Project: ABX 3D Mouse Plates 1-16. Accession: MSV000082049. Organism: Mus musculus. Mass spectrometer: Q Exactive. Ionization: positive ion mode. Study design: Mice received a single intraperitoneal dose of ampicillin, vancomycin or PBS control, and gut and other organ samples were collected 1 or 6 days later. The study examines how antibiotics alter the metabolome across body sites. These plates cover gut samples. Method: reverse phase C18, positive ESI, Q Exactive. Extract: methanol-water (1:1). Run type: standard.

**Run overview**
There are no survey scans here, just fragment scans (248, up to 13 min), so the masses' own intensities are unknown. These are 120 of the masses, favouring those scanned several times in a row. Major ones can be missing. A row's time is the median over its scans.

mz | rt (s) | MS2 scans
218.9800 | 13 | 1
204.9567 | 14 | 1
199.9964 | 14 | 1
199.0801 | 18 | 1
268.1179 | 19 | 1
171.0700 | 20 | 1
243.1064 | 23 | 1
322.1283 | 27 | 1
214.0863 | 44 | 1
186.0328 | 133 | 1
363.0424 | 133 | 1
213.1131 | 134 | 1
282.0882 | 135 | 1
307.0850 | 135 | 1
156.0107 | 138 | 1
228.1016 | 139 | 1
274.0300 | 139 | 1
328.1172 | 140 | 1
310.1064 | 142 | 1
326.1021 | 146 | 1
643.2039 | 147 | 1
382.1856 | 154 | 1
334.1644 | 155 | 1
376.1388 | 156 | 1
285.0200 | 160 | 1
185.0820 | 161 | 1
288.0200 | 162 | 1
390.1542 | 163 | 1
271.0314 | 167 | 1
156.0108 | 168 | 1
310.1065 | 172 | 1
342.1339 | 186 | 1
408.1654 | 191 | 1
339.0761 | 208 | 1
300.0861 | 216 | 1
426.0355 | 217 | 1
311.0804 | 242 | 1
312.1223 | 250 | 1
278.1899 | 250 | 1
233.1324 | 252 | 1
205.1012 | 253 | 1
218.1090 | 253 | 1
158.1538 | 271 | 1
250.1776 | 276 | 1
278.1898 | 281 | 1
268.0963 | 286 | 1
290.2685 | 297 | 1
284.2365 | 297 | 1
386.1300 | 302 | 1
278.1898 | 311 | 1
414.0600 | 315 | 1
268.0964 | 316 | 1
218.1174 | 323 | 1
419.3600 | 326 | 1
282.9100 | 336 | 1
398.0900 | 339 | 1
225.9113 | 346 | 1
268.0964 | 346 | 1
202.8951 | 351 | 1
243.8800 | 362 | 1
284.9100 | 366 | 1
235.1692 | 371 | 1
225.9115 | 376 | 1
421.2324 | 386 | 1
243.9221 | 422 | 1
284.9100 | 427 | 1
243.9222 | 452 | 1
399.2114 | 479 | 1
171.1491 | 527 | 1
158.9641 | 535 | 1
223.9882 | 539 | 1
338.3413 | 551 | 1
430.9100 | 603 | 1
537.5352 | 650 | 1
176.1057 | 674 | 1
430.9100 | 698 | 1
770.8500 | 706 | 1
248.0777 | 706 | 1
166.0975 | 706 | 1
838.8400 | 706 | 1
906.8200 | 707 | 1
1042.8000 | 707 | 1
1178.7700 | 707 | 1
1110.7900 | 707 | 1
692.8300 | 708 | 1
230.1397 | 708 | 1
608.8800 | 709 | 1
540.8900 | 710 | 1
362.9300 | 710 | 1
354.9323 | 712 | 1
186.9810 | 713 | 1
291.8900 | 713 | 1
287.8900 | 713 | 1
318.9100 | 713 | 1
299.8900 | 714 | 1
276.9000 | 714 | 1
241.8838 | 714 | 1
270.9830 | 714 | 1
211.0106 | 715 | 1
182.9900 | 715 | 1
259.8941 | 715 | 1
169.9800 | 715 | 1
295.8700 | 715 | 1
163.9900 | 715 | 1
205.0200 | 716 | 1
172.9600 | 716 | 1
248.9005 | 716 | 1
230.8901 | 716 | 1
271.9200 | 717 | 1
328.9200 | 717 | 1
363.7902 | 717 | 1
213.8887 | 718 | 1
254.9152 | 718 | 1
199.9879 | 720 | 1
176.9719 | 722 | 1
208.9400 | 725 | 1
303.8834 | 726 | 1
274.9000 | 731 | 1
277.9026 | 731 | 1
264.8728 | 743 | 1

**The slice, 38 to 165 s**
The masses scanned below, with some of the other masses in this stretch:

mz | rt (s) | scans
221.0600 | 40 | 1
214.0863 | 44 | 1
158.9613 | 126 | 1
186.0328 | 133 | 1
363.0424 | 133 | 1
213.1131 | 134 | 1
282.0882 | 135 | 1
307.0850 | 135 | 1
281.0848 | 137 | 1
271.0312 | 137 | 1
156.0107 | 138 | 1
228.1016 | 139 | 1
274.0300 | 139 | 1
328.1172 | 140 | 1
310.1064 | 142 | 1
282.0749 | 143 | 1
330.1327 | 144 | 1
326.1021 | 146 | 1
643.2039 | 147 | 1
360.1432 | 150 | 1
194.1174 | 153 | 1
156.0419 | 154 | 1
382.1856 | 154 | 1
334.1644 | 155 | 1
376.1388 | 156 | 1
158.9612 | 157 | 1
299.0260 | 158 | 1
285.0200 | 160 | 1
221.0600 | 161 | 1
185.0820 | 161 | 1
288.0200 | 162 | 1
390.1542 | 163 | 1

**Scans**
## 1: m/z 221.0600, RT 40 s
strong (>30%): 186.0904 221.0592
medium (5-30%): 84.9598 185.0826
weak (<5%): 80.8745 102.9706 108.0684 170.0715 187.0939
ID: Ion C10H10ClN4+, likely [M+H]+ of C10H9ClN4; structure open. This scan alone may not settle the call. (p = 0.79).
Chance of each structure for C10H9ClN4 [M+H]+: 4-N-(6-chloropyridazin-3-yl)benzene-1,4-diamine, Nc1ccc(Nc2ccc(Cl)nn2)cc1 (21%) | 4-N-(5-chloropyrimidin-2-yl)benzene-1,4-diamine, Nc1ccc(Nc2ncc(Cl)cn2)cc1 (3%) | other (76%)
Fragment ions: m/z 185.0826 C10H9N4+ | m/z 186.0904 C10H10N4+• | m/z 221.0592 C10H10ClN4+ precursor

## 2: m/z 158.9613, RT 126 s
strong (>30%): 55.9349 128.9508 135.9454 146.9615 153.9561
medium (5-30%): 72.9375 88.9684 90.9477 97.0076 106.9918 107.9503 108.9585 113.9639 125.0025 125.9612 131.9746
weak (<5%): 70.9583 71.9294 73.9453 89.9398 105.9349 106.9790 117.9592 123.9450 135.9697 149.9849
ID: Likely salt cluster ion. (p = 0.80)

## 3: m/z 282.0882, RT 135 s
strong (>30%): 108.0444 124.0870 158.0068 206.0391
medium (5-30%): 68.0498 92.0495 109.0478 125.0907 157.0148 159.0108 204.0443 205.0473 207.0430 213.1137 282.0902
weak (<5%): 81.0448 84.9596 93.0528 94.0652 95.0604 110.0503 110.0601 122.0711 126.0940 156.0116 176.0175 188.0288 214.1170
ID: No formula scored well. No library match.

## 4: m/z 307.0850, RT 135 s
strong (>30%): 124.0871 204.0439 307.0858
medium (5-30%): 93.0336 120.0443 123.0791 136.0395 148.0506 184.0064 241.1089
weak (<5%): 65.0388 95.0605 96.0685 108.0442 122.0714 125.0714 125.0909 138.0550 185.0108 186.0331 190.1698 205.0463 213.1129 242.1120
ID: Likely Cc1cc(C)nc(NS(=O)(=O)c2ccc(NC=O)cc2)n1 (C13H14N4O3S, [M+H]+). (p = 0.73).
Chance of each structure for C13H14N4O3S [M+H]+: Cc1cc(C)nc(NS(=O)(=O)c2ccc(NC=O)cc2)n1 (73%) | other (27%)
Fragment ions: m/z 65.0388 C5H5+ | m/z 93.0336 C6H5O+ | m/z 108.0442 C6H6NO+ | m/z 120.0443 C7H6NO+ from *c1ccc(NC=O)cc1 | m/z 122.0714 C6H8N3+ from *Nc1nc(C)cc(C)n1 | m/z 123.0791 C6H9N3+• | m/z 124.0871 C6H10N3+ from *Nc1nc(C)cc(C)n1 | m/z 136.0395 C7H6NO2+ | m/z 138.0550 C7H8NO2+ | m/z 148.0506 C7H6N3O+ | m/z 184.0064 C7H6NO3S+ from *S(=O)(=O)c1ccc(NC=O)cc1 | m/z 204.0439 C6H10N3O3S+ | m/z 241.1089 C13H13N4O+ | m/z 307.0858 C13H15N4O3S+ precursor

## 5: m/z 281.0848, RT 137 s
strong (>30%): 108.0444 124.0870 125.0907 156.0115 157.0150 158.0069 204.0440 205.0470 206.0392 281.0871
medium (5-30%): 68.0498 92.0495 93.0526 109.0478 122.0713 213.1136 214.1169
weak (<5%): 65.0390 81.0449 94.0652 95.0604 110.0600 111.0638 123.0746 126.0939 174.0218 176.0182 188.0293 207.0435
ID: No formula scored well. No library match.

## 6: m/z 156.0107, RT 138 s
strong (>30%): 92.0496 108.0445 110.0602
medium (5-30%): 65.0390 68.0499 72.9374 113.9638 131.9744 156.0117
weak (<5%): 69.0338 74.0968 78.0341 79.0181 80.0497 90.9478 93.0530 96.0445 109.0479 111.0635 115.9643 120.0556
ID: [M+H-H2O]+ of C6H7NO3S; best candidate, uncertain: Sulfanilic acid, Nc1ccc(S(=O)(=O)O)cc1. (p = 0.65). Likely class: Benzene and substituted derivatives.
Chance of each structure for C6H7NO3S [M+H-H2O]+: Sulfanilic acid, Nc1ccc(S(=O)(=O)O)cc1 (65%) | other (35%)
Fragment ions: m/z 65.0390 C5H5+ | m/z 68.0499 C4H6N+ | m/z 92.0496 C6H6N+ | m/z 108.0445 C6H6NO+ | m/z 113.9638 C3NO2S+ | m/z 156.0117 C6H6NO2S+ precursor

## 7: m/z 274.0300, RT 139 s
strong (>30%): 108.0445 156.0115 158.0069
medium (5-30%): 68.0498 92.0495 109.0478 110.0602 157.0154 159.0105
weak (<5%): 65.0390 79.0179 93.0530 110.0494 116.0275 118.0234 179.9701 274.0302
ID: No formula scored well. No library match.

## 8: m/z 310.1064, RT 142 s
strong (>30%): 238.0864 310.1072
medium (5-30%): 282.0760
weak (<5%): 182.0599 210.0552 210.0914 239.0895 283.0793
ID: Ion formula probably C18H16NO4+. (p = 0.58).
Fragment ions: m/z 210.0552 C13H8NO2+ | m/z 238.0864 C15H12NO2+ | m/z 282.0760 C16H12NO4+ | m/z 310.1072 C18H16NO4+ precursor

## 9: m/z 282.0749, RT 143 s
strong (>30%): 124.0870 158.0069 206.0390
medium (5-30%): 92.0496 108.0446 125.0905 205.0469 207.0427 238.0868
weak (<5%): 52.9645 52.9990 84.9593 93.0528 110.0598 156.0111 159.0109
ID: No formula scored well. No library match.

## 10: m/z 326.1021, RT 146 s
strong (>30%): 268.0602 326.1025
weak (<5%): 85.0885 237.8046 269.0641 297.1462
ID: Ion formula probably C18H16NO5+. (p = 0.61).
Fragment ions: m/z 268.0602 C15H10NO4+ | m/z 326.1025 C18H16NO5+ precursor

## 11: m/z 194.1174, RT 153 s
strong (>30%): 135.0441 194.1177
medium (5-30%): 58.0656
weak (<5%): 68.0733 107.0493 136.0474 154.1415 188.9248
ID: [M]+ of C11H16NO2; best candidate, uncertain: (4-carboxyphenyl)methyl-trimethylazanium, C[N+](C)(C)Cc1ccc(C(=O)O)cc1. (p = 0.58).
Chance of each structure for C11H16NO2 [M]+: (4-carboxyphenyl)methyl-trimethylazanium, C[N+](C)(C)Cc1ccc(C(=O)O)cc1 (58%) | (3-carboxyphenyl)methyl-trimethylazanium, C[N+](C)(C)Cc1cccc(C(=O)O)c1 (6%) | other (36%)
Fragment ions: m/z 58.0656 C3H8N+ | m/z 107.0493 C7H7O+ | m/z 135.0441 C8H7O2+ | m/z 194.1177 C11H16NO2+ precursor

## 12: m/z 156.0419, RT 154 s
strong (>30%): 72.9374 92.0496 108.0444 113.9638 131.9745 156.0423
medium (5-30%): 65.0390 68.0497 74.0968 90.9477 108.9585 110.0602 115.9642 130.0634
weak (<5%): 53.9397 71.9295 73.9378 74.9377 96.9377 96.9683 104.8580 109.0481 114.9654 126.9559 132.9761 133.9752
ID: No formula scored well. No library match.

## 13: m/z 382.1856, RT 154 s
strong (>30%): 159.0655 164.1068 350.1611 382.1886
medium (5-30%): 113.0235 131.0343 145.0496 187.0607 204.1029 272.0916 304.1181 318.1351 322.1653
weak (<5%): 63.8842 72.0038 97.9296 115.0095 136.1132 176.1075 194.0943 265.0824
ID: Mass differences fit C2H4O2 to 322.1653. Candidate ion formulas, none certain: C19H28NO7+ 0.68. Under C19H28NO7+: fragments: 350.1611 C18H24NO6+, 322.1653 C17H24NO5+, 318.1351 C17H20NO5+, 304.1181 C16H18NO5+, 204.1029 C12H14NO2+, 187.0607 C8H11O5+, 176.1075 C11H14NO+, 164.1068 C10H14NO+, 159.0655 C7H11O4+, 145.0496 C6H9O4+, 131.0343 C5H7O4+, 113.0235 C5H5O3+. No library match.

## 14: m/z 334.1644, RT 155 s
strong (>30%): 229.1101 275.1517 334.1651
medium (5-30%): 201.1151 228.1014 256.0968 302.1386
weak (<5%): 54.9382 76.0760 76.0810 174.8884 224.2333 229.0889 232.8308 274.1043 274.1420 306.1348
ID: Ion formula probably C18H24NO5+. (p = 0.70).
Fragment ions: m/z 201.1151 C13H15NO+• | m/z 228.1014 C14H14NO2+ | m/z 229.1101 C14H15NO2+• | m/z 256.0968 C15H14NO3+ | m/z 275.1517 C16H21NO3+• | m/z 302.1386 C17H20NO4+ | m/z 306.1348 C16H20NO5+ | m/z 334.1651 C18H24NO5+ precursor

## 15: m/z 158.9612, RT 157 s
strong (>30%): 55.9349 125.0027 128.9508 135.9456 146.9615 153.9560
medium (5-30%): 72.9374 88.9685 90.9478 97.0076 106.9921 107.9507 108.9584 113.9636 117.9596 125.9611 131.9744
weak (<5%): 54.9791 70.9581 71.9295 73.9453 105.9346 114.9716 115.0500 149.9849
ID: Likely inorganic or metal-containing ion. (p = 0.80)

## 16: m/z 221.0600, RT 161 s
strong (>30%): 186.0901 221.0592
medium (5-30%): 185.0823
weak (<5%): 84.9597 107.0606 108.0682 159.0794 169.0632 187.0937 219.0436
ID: Ion formula probably C10H10ClN4+. This scan alone may not settle the call. (p = 0.63).
Chance of each structure for C10H9ClN4 [M+H]+: 4-N-(6-chloropyridazin-3-yl)benzene-1,4-diamine, Nc1ccc(Nc2ccc(Cl)nn2)cc1 (15%) | other (85%)
Fragment ions: m/z 107.0606 C6H7N2+ | m/z 185.0823 C10H9N4+ | m/z 186.0901 C10H10N4+• | m/z 221.0592 C10H10ClN4+ precursor

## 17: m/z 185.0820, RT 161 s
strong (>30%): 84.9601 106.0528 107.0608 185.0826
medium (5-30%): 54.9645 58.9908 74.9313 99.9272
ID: Ion C10H9N4+, likely [M+H]+ of C10H8N4; structure open. (p = 0.71).
Chance of each structure for C10H8N4 [M+H]+: Glu-P-2, Nc1ccc2nc3ccccn3c2n1 (15%) | other (85%)
Fragment ions: m/z 106.0528 C6H6N2+• | m/z 107.0608 C6H7N2+ | m/z 185.0826 C10H9N4+ precursor

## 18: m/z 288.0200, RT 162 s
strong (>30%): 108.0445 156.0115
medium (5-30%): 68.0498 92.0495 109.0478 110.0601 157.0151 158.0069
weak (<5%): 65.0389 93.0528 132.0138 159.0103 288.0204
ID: [M+H]+ of C10H10ClN3O3S; best candidate, uncertain: Cc1onc(NS(=O)(=O)c2ccc(N)cc2)c1Cl. (p = 0.67).
Chance of each structure for C10H10ClN3O3S [M+H]+: Cc1onc(NS(=O)(=O)c2ccc(N)cc2)c1Cl (67%) | other (33%)
Fragment ions: m/z 68.0498 C4H6N+ | m/z 92.0495 C6H6N+ | m/z 108.0445 C6H6NO+ | m/z 110.0601 C6H8NO+ | m/z 156.0115 C6H6NO2S+ | m/z 288.0204 C10H11ClN3O3S+ precursor

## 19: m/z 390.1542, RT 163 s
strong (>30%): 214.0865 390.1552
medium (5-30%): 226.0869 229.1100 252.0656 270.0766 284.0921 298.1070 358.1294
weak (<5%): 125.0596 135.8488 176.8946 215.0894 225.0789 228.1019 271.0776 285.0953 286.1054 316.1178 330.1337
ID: Ion C20H24NO7+, likely [M+H]+ of C20H23NO7; structure open. (p = 0.75).
Fragment ions: m/z 214.0865 C13H12NO2+ | m/z 226.0869 C14H12NO2+ | m/z 228.1019 C14H14NO2+ | m/z 229.1100 C14H15NO2+• | m/z 270.0766 C15H12NO4+ | m/z 284.0921 C16H14NO4+ | m/z 298.1070 C17H16NO4+ | m/z 316.1178 C17H18NO5+ | m/z 358.1294 C19H20NO6+ | m/z 390.1552 C20H24NO7+ precursor

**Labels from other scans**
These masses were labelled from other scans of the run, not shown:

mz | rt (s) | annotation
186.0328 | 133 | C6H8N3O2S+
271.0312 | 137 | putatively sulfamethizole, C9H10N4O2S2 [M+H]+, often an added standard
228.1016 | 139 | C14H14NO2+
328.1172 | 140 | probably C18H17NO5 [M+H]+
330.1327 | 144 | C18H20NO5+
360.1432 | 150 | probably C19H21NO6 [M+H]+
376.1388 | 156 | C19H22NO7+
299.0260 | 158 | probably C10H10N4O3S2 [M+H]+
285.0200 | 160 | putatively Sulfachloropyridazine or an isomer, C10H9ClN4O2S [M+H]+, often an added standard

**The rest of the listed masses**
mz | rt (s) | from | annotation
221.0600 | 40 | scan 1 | probably C10H9ClN4 [M+H]+
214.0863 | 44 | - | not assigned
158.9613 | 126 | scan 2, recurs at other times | probably a salt cluster ion (perhaps background, or a peak's tail)
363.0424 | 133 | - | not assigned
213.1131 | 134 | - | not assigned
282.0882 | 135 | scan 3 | not assigned
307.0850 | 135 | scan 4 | likely Cc1cc(C)nc(NS(=O)(=O)c2ccc(NC=O)cc2)n1, C13H14N4O3S [M+H]+
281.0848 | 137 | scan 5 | not assigned
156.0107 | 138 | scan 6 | tentatively Sulfanilic acid, C6H7NO3S [M+H-H2O]+, usually a lab contaminant
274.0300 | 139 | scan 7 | not assigned
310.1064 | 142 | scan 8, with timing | probably [M+H-H2O]+ of the molecule that gives 328.1172 (C18H17NO5)
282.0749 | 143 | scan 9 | not assigned
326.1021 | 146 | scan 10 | tentatively C18H16NO5+
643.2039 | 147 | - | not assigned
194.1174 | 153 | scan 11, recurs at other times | tentatively (4-carboxyphenyl)methyl-trimethylazanium, C11H16NO2 [M]+, usually a lab contaminant (perhaps background, or a peak's tail)
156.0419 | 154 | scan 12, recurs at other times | not assigned (perhaps background, or a peak's tail)
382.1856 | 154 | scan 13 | not assigned
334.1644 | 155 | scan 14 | tentatively C18H24NO5+
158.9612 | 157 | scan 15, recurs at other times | probably an inorganic or metal-containing ion (perhaps background, or a peak's tail)
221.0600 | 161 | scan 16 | tentatively C10H10ClN4+
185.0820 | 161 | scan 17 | probably C10H8N4 [M+H]+
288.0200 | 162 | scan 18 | tentatively Cc1onc(NS(=O)(=O)c2ccc(N)cc2)c1Cl, C10H10ClN3O3S [M+H]+, often an added standard
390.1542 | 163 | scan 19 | probably C20H23NO7 [M+H]+

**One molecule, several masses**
- At 140 s, 2 masses probably come from one molecule, C18H17NO5: 328.1172 [M+H]+ and 310.1064 [M+H-H2O]+.